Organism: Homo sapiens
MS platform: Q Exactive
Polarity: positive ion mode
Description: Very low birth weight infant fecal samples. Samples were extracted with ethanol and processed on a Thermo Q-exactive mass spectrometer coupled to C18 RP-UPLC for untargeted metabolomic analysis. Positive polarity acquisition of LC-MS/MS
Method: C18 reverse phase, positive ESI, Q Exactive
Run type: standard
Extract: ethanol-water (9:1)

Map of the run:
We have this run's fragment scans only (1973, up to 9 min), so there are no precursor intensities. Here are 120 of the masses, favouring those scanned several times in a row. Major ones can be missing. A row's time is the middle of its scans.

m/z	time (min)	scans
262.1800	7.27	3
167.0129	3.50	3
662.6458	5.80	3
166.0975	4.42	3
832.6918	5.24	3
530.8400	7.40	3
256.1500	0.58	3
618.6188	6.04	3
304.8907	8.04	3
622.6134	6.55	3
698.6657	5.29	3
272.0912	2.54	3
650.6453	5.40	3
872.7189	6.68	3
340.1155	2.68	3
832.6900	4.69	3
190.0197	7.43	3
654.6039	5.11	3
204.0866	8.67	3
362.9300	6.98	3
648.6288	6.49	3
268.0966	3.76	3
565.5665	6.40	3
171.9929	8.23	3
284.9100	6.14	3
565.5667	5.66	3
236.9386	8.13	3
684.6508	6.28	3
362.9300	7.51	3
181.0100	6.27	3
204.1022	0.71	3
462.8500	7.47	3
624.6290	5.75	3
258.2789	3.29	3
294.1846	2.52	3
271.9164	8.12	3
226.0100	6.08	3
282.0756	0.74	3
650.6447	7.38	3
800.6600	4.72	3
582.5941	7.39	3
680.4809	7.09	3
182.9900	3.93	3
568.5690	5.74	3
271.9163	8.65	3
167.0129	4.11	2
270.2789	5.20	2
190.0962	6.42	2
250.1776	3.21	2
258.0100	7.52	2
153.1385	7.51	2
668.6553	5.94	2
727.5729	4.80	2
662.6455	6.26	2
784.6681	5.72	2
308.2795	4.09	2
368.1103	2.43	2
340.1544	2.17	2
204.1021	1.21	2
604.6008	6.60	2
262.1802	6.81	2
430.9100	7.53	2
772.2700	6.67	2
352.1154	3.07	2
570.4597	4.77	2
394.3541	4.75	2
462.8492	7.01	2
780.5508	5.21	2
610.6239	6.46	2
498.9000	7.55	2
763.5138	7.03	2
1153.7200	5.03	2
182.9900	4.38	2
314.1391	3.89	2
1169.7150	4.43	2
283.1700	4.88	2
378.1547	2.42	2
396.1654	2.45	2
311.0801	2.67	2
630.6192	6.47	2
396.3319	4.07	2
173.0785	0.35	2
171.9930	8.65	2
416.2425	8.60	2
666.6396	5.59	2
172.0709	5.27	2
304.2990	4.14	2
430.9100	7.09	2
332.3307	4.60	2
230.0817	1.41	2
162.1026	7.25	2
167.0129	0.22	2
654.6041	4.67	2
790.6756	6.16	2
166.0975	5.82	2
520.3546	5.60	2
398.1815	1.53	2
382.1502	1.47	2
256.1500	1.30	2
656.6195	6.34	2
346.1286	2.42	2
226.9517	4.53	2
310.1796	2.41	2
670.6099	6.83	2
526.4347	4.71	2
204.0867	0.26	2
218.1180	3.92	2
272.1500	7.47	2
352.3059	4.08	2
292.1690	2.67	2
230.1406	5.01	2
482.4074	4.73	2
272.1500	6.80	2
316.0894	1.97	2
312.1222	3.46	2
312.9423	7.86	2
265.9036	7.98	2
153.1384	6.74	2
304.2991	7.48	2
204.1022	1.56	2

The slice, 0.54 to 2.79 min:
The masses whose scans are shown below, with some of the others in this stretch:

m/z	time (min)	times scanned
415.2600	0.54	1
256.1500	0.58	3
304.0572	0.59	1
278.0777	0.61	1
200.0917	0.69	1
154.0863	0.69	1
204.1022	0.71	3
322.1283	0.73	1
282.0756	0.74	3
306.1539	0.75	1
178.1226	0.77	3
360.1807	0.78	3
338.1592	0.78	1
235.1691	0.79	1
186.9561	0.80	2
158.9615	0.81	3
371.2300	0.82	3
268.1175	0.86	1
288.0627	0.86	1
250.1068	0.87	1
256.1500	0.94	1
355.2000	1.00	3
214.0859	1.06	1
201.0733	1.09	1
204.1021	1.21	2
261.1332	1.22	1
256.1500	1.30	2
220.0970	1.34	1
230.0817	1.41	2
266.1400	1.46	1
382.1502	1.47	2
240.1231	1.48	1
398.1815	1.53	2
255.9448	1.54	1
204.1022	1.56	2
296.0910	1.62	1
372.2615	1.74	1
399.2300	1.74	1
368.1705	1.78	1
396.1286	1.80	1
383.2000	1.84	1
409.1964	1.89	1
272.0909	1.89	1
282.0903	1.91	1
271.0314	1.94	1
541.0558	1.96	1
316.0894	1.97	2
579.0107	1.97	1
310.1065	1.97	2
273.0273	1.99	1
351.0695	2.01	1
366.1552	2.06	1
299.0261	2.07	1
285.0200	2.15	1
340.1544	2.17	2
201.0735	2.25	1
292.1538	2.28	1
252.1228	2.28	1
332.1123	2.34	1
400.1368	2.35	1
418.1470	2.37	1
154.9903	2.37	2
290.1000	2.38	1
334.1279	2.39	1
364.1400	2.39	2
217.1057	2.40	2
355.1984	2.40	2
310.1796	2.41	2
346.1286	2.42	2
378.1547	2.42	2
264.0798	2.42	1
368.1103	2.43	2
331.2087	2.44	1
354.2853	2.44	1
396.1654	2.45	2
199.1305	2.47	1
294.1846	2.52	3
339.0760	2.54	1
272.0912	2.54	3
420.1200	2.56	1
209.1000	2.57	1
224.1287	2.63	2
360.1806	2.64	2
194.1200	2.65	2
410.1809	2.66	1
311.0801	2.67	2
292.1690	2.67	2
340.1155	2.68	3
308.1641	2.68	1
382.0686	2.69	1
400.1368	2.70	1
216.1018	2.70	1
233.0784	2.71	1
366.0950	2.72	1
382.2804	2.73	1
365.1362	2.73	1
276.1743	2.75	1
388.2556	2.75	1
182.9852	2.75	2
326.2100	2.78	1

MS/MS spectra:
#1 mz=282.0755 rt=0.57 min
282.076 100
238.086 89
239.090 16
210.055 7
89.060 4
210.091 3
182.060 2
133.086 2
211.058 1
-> Likely formula C16H11NO4 ([M+H]+, ion C16H12NO4+).
Peaks: 210.055 C13H8NO2+ (C3H4O2 lost); 238.086 C15H12NO2+ (CO2 lost); 282.076 C16H12NO4+ (precursor)

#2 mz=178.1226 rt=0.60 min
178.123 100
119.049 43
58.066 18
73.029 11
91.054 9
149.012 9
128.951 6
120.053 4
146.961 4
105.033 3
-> Likely formula C11H16NO ([M]+, ion C11H16NO+).
Possible structures for C11H16NO [M]+ (probability): trimethyl(phenacyl)azanium, C[N+](C)(C)CC(=O)c1ccccc1 0.52; none of these 0.48
Peaks: 58.066 C3H8N+; 91.054 C7H7+ (C4H9NO lost); 105.033 C7H5O+ (C4H11N lost); 119.049 C8H7O+ (C3H9N lost); 178.123 C11H16NO+ (precursor)

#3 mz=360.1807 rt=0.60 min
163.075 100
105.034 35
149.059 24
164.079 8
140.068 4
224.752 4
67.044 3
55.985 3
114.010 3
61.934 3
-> [M+NH4]+ of C20H22O5; best candidate, uncertain: Di(propylene glycol) dibenzoate, CC(COCC(C)OC(=O)c1ccccc1)OC(=O)c1ccccc1. Likely class: Benzene and substituted derivatives.
Possible structures for C20H22O5 [M+NH4]+ (probability): Di(propylene glycol) dibenzoate, CC(COCC(C)OC(=O)c1ccccc1)OC(=O)c1ccccc1 0.61; 2-(2-benzoyloxypropoxy)propyl benzoate, CC(COC(=O)c1ccccc1)OCC(C)OC(=O)c1ccccc1 0.14; 2-(1-benzoyloxypropan-2-yloxy)propyl benzoate, CC(COC(=O)c1ccccc1)OC(C)COC(=O)c1ccccc1 0.06; 3-(3-benzoyloxypropoxy)propyl benzoate, O=C(OCCCOCCCOC(=O)c1ccccc1)c1ccccc1 0.04; none of these 0.15
Peaks: 105.034 C7H5O+; 149.059 C9H9O2+; 163.075 C10H11O2+

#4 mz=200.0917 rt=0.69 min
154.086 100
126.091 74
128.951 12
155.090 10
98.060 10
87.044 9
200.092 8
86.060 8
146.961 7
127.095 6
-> Likely formula C9H13NO4 ([M+H]+, ion C9H14NO4+).
Possible structures for C9H13NO4 [M+H]+ (probability): 4-(2,6-dioxopiperidin-1-yl)butanoic acid, O=C(O)CCCN1C(=O)CCCC1=O 0.13; none of these 0.87
Peaks: 86.060 C4H8NO+; 87.044 C4H7O2+; 98.060 C5H8NO+; 126.091 C7H12NO+ (C2H2O3 lost); 154.086 C8H12NO2+ (CH2O2 lost); 200.092 C9H14NO4+ (precursor)

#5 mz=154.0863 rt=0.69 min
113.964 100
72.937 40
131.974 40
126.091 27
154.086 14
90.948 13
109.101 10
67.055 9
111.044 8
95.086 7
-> Best ion formula, uncertain: C8H12NO2+. Much of the strong signal is not assigned to this ion.

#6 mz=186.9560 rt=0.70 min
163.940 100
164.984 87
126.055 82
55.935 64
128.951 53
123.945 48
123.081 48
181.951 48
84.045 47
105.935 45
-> Reads as inorganic or metal-containing ion.

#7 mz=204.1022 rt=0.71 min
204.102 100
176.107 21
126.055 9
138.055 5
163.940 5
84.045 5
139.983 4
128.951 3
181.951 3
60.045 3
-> Likely formula C12H13NO2 ([M+H]+, ion C12H14NO2+). A better scan would help confirm this.
Peaks: 60.045 C2H6NO+; 84.045 C4H6NO+; 126.055 C6H8NO2+ (C6H6 lost); 138.055 C7H8NO2+ (C5H6 lost); 176.107 C11H14NO+ (CO lost); 204.102 C12H14NO2+ (precursor)

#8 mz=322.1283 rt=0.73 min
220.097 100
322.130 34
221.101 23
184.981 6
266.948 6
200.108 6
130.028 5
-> Candidate ion formulas, none certain: C16H20NO6+ 0.79. Assuming C16H20NO6+: fragments: 220.097 C12H14NO3+, 200.108 C13H14NO+. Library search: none.

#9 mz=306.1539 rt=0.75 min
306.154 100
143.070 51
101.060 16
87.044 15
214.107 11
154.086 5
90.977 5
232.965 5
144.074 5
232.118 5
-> By mass alone: 87.044 C4H7O2+. Candidate ion formulas, none certain: C13H24NO7+ 0.36. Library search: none.

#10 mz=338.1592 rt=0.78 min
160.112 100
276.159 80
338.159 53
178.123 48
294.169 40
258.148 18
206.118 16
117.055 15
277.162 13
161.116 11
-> Likely formula C17H23NO6 ([M+H]+, ion C17H24NO6+).
Peaks: 117.055 C5H9O3+; 160.112 C11H14N+; 178.123 C11H16NO+; 206.118 C12H16NO2+; 258.148 C16H20NO2+ (CH4O4 lost); 276.159 C16H22NO3+ (CH2O3 lost); 294.169 C16H24NO4+ (CO2 lost); 338.159 C17H24NO6+ (precursor)

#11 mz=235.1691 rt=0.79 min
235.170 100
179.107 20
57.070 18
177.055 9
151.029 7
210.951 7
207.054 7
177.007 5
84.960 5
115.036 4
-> Likely 3,5-Ditert-butyl-4-hydroxybenzaldehyde, CC(C)(C)c1cc(C=O)cc(C(C)(C)C)c1O (C15H22O2, [M+H]+).

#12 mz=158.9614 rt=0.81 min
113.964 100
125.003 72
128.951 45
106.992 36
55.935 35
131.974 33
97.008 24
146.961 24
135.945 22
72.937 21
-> Reads as salt cluster ion.

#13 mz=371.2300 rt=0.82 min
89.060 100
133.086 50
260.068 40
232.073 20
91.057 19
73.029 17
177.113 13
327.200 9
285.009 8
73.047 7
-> [M+H]+ of C16H34O9; best candidate, uncertain: Octaethylene glycol, OCCOCCOCCOCCOCCOCCOCCOCCO. A better scan would help confirm this.
Possible structures for C16H34O9 [M+H]+ (probability): Octaethylene glycol, OCCOCCOCCOCCOCCOCCOCCOCCO 0.68; none of these 0.32
Peaks: 73.029 C3H5O2+; 89.060 C4H9O2+; 133.086 C6H13O3+; 177.113 C8H17O4+; 327.200 C14H31O8+ (C2H4O lost)

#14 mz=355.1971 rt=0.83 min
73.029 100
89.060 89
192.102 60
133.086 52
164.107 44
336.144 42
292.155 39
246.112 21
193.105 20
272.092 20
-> Likely formula C15H30O9 ([M+H]+, ion C15H31O9+). A better scan would help confirm this.
Possible structures for C15H30O9 [M+H]+ (probability): O=COCCOCCOCCOCCOCCOCCOCCO (in silico) 0.18; none of these 0.82
Peaks: 73.029 C3H5O2+; 89.060 C4H9O2+; 133.086 C6H13O3+

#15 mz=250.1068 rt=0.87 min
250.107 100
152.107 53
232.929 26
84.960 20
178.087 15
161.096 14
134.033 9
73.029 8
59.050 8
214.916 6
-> Best ion formula, uncertain: C13H16NO4+. A better scan would help confirm this.
Peaks: 59.050 C3H7O+; 73.029 C3H5O2+; 152.107 C9H14NO+ (C4H2O3 lost); 161.096 C11H13O+ (C2H3NO3 lost); 178.087 C10H12NO2+ (C3H4O2 lost); 250.107 C13H16NO4+ (precursor)

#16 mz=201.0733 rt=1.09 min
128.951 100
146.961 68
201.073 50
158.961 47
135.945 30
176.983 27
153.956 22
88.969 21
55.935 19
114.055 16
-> Best ion formula, uncertain: C7H14NaO5+. May be an in-source fragment. Much of the strong signal is not assigned to this ion.

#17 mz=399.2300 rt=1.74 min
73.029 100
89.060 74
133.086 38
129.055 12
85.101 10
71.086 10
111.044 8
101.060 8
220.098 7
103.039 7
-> By mass alone: 103.039 C4H7O3+, 89.060 C4H9O2+, 85.101 C6H13+, 73.029 C3H5O2+, 71.086 C5H11+. Candidate ion formulas, none certain: C20H35N2O4S+ 0.20. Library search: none.

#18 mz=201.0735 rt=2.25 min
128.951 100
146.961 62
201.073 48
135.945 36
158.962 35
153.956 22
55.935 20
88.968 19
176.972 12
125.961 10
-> Reads as inorganic or metal-containing ion.

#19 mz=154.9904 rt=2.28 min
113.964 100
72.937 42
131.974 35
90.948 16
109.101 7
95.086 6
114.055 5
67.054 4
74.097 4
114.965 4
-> Reads as inorganic or metal-containing ion.

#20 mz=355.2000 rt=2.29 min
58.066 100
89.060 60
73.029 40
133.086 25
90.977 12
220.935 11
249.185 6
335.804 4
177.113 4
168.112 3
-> By mass alone: 89.060 C4H9O2+, 73.029 C3H5O2+, 58.066 C3H8N+. No confident formula. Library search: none.

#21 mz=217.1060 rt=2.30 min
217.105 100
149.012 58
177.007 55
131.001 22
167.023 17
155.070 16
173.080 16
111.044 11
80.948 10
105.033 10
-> Best ion formula, uncertain: C9H14N4NaO+. A better scan would help confirm this. Much of the strong signal is not assigned to this ion.

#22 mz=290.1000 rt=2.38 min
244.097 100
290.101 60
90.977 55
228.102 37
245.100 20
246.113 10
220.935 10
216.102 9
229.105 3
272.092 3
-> Best ion formula, uncertain: C13H17NNaO5+. This ion alone may not settle the call.

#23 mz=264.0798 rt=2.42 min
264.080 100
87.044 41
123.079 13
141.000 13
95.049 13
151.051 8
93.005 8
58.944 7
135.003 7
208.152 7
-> [M+H]+ of C12H13N3O2S; best candidate, uncertain: N-(4,6-dimethylpyrimidin-2-yl)benzenesulfonamide, Cc1cc(C)nc(NS(=O)(=O)c2ccccc2)n1. Likely class: Benzene and substituted derivatives. A better scan would help confirm this.
Possible structures for C12H13N3O2S [M+H]+ (probability): N-(4,6-dimethylpyrimidin-2-yl)benzenesulfonamide, Cc1cc(C)nc(NS(=O)(=O)c2ccccc2)n1 0.64; none of these 0.36
Peaks: 87.044 C4H7O2+; 95.049 C6H7O+; 123.079 C6H9N3+•; 141.000 C6H5O2S+; 151.051 C7H7N2O2+; 264.080 C12H14N3O2S+ (precursor)

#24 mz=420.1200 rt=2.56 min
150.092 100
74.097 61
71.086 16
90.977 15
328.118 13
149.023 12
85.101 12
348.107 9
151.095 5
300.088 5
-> By mass alone: 85.101 C6H13+, 74.097 C4H12N+, 71.086 C5H11+. No confident formula. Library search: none.

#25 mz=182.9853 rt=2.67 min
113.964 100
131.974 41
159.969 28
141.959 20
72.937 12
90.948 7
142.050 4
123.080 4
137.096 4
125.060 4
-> Reads as inorganic or metal-containing ion.

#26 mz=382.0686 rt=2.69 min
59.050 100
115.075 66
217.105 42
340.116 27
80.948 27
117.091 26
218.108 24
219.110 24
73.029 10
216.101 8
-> Best ion formula, uncertain: C18H17KNO6+. This ion alone may not settle the call.
Peaks: 59.050 C3H7O+; 73.029 C3H5O2+; 115.075 C6H11O2+; 216.101 C13H14NO2+; 218.108 C17H14+•

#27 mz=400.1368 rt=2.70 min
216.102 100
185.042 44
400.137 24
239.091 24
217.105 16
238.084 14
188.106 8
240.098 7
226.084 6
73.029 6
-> Likely formula C19H23NO7 ([M+Na]+, ion C19H23NNaO7+).
Peaks: 73.029 C3H5O2+; 185.042 C6H10NaO5+; 188.106 C12H14NO+; 216.102 C13H14NO2+; 226.084 C12H13NNaO2+; 238.084 C13H13NNaO2+; 239.091 C12H15O5+; 240.098 C13H15NNaO2+; 400.137 C19H23NNaO7+ (precursor)

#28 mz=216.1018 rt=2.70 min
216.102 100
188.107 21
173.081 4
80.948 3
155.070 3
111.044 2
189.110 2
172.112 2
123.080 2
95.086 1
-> Best ion formula, uncertain: C13H14NO2+.
Peaks: 95.086 C7H11+; 111.044 C6H7O2+; 123.080 C8H11O+ (C5H3NO lost); 172.112 C12H14N+ (CO2 lost); 188.107 C12H14NO+ (CO lost); 216.102 C13H14NO2+ (precursor)

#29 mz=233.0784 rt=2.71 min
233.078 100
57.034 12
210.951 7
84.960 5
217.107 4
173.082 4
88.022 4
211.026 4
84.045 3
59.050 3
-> Best ion formula, uncertain: C11H14NaO4+. A better scan would help confirm this.

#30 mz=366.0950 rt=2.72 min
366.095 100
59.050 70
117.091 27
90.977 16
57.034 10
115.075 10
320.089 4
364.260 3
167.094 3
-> Likely formula C18H17NO6 ([M+Na]+, ion C18H17NNaO6+). This ion alone may not settle the call.
Peaks: 57.034 C3H5O+; 59.050 C3H7O+; 115.075 C6H11O2+; 320.089 C17H15NNaO4+ (CH2O2 lost); 366.095 C18H17NNaO6+ (precursor)

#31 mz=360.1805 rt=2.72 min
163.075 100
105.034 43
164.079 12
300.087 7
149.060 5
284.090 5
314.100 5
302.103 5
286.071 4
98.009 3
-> Likely formula C20H22O5 ([M+NH4]+, ion C20H26NO5+). A better scan would help confirm this.
Possible structures for C20H22O5 [M+NH4]+ (probability): Di(propylene glycol) dibenzoate, CC(COCC(C)OC(=O)c1ccccc1)OC(=O)c1ccccc1 0.27; 2-(2-benzoyloxypropoxy)propyl benzoate, CC(COC(=O)c1ccccc1)OCC(C)OC(=O)c1ccccc1 0.11; 3-(3-benzoyloxypropoxy)propyl benzoate, O=C(OCCCOCCCOC(=O)c1ccccc1)c1ccccc1 0.07; 2-(1-benzoyloxypropan-2-yloxy)propyl benzoate, CC(COC(=O)c1ccccc1)OC(C)COC(=O)c1ccccc1 0.06; none of these 0.49
Peaks: 105.034 C7H5O+; 149.060 C9H9O2+; 163.075 C10H11O2+; 302.103 C16H16NO5+ (C4H10 lost)

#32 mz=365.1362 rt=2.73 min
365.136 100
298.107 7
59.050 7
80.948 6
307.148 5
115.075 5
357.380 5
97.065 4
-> Best ion formula, uncertain: C20H22NaO5+. A better scan would help confirm this.

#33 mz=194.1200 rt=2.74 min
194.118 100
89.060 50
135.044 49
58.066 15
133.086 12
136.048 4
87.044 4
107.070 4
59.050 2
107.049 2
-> Likely formula C11H15NO2 ([M+H]+, ion C11H16NO2+).
Peaks: 58.066 C3H8N+; 59.050 C3H7O+; 87.044 C4H7O2+; 107.049 C7H7O+ (C4H9NO lost); 135.044 C8H7O2+ (C3H9N lost); 194.118 C11H16NO2+ (precursor)

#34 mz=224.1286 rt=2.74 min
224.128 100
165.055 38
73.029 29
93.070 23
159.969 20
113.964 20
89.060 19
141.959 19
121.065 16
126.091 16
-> Best ion formula, uncertain: C12H18NO3+.
Peaks: 73.029 C3H5O2+; 93.070 C7H9+; 121.065 C8H9O+; 126.091 C7H12NO+ (C5H6O2 lost); 165.055 C9H9O3+ (C3H9N lost); 224.128 C12H18NO3+ (precursor)

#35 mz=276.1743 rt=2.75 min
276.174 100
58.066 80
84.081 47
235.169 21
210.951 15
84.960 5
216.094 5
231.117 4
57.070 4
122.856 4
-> [M+H]+ of C20H21N; best candidate, uncertain: cyclobenzaprine, CN(C)CCC=C1c2ccccc2C=Cc2ccccc21.
Possible structures (probability): cyclobenzaprine, CN(C)CCC=C1c2ccccc2C=Cc2ccccc21 as [M+H]+ 0.53; E-10-Hydroxyamitriptyline, CN(C)CCC=C1c2ccccc2CC(O)c2ccccc21 as [M+H-H2O]+ 0.12; none of these 0.35
Peaks: 57.070 C4H9+; 58.066 C3H8N+; 84.081 C5H10N+; 231.117 C18H15+ (C2H7N lost); 276.174 C20H22N+ (precursor)

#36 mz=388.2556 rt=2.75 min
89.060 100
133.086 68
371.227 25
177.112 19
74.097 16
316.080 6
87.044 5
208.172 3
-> Likely Octaethylene glycol, OCCOCCOCCOCCOCCOCCOCCOCCO (C16H34O9, [M+NH4]+). Likely class: Organooxygen compounds.
Possible structures for C16H34O9 [M+NH4]+ (probability): Octaethylene glycol, OCCOCCOCCOCCOCCOCCOCCOCCO 0.90; none of these 0.10
Peaks: 87.044 C4H7O2+; 89.060 C4H9O2+ (piece *CCOCCO); 133.086 C6H13O3+ (piece *CCOCCOCCO); 177.112 C8H17O4+ (piece *CCOCCOCCOCCO); 371.227 C16H35O9+ (NH3 lost)

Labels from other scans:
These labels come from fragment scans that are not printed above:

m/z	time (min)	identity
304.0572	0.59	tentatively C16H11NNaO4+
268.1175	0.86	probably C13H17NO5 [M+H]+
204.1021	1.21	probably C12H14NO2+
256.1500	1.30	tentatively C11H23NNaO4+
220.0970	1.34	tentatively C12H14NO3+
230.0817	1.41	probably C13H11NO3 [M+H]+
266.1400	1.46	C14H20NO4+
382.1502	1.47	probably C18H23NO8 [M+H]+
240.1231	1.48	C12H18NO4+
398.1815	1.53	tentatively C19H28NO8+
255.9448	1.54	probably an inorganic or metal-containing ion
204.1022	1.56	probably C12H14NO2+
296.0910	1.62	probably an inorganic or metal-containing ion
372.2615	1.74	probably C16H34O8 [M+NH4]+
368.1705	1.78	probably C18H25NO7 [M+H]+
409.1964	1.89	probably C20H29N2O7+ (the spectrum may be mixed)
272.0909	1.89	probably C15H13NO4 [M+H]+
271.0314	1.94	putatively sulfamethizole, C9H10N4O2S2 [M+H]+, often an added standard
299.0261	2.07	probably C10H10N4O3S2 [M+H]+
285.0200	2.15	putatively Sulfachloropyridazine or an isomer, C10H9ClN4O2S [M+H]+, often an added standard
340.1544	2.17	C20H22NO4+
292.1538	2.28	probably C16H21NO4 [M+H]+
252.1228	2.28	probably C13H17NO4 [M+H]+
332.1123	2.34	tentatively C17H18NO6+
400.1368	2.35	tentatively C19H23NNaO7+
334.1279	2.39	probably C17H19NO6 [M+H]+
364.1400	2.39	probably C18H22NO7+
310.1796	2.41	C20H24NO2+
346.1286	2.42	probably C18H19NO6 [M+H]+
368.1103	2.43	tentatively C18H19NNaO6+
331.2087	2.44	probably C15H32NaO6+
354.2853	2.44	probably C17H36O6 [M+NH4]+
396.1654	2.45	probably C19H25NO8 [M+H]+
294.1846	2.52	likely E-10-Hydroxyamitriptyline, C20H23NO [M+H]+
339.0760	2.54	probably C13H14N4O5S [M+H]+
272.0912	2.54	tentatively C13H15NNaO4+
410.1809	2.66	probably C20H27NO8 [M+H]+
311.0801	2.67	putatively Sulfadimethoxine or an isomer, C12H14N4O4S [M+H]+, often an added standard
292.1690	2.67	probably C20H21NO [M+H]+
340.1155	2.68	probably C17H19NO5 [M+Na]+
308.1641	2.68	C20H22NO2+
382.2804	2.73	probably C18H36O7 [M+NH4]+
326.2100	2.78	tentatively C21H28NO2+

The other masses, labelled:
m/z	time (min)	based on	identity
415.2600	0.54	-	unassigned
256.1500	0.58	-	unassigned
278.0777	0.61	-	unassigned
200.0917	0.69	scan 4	probably C9H13NO4 [M+H]+
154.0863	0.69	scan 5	tentatively C8H12NO2+ (the spectrum may be mixed)
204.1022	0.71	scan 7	probably C12H13NO2 [M+H]+
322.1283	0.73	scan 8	unassigned
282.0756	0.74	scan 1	probably C16H11NO4 [M+H]+
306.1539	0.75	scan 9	unassigned
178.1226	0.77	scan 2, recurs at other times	probably C11H16NO [M]+ (perhaps background, or a peak's tail)
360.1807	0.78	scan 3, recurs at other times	tentatively Di(propylene glycol) dibenzoate, C20H22O5 [M+NH4]+, usually a lab contaminant (perhaps background, or a peak's tail)
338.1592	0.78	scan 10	probably C17H23NO6 [M+H]+
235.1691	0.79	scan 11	likely 3,5-Ditert-butyl-4-hydroxybenzaldehyde, C15H22O2 [M+H]+, usually a lab contaminant
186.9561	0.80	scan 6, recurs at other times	probably an inorganic or metal-containing ion (perhaps background, or a peak's tail)
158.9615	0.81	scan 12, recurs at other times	probably a salt cluster ion (perhaps background, or a peak's tail)
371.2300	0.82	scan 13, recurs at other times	tentatively Octaethylene glycol, C16H34O9 [M+H]+, usually a lab contaminant (perhaps background, or a peak's tail)
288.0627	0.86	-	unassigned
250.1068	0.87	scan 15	tentatively C13H16NO4+
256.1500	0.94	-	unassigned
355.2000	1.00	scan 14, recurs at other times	probably C15H30O9 [M+H]+ (perhaps background, or a peak's tail)
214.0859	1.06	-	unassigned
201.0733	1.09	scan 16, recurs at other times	tentatively C7H14NaO5+ (the spectrum may be mixed) (perhaps background, or a peak's tail)
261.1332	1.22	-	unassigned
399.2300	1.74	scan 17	unassigned
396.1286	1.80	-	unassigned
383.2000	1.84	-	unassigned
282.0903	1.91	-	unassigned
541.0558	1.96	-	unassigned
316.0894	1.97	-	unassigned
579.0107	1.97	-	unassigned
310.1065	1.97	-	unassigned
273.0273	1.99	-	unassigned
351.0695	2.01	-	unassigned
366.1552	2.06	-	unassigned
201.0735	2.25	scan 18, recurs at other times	probably an inorganic or metal-containing ion (perhaps background, or a peak's tail)
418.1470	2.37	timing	probably [M+Na]+ of the molecule that gives 396.1654 (C19H25NO8)
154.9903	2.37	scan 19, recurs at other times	probably an inorganic or metal-containing ion (perhaps background, or a peak's tail)
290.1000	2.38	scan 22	tentatively C13H17NNaO5+
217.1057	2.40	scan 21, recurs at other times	tentatively C9H14N4NaO+ (the spectrum may be mixed) (perhaps background, or a peak's tail)
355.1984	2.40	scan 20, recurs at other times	unassigned (perhaps background, or a peak's tail)
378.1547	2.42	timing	probably [M+H-H2O]+ of the molecule that gives 396.1654 (C19H25NO8)
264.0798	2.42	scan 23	tentatively N-(4,6-dimethylpyrimidin-2-yl)benzenesulfonamide, C12H13N3O2S [M+H]+, often an added standard
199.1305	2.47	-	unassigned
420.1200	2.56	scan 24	unassigned
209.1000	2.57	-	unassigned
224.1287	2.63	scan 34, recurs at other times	tentatively C12H18NO3+ (perhaps background, or a peak's tail)
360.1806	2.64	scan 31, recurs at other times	probably C20H22O5 [M+NH4]+ (perhaps background, or a peak's tail)
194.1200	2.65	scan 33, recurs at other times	probably C11H15NO2 [M+H]+ (perhaps background, or a peak's tail)
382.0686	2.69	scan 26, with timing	probably [M+K]+ of the molecule that gives 366.0950 (C18H17NO6)
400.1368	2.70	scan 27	probably C19H23NO7 [M+Na]+
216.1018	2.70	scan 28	tentatively C13H14NO2+
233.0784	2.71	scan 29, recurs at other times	tentatively C11H14NaO4+ (perhaps background, or a peak's tail)
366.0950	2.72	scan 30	probably C18H17NO6 [M+Na]+
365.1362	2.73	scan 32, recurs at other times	tentatively C20H22NaO5+ (perhaps background, or a peak's tail)
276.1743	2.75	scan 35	tentatively cyclobenzaprine, C20H21N [M+H]+
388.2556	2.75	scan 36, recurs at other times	likely Octaethylene glycol, C16H34O9 [M+NH4]+, usually a lab contaminant (perhaps background, or a peak's tail)
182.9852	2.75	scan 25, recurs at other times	probably an inorganic or metal-containing ion (perhaps background, or a peak's tail)

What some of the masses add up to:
- At 2.45 min, 3 masses probably come from one molecule, C19H25NO8: 396.1654 [M+H]+, 418.1470 [M+Na]+ and 378.1547 [M+H-H2O]+.
- At 2.72 min, 2 masses probably come from one molecule, C18H17NO6: 366.0950 [M+Na]+ and 382.0686 [M+K]+.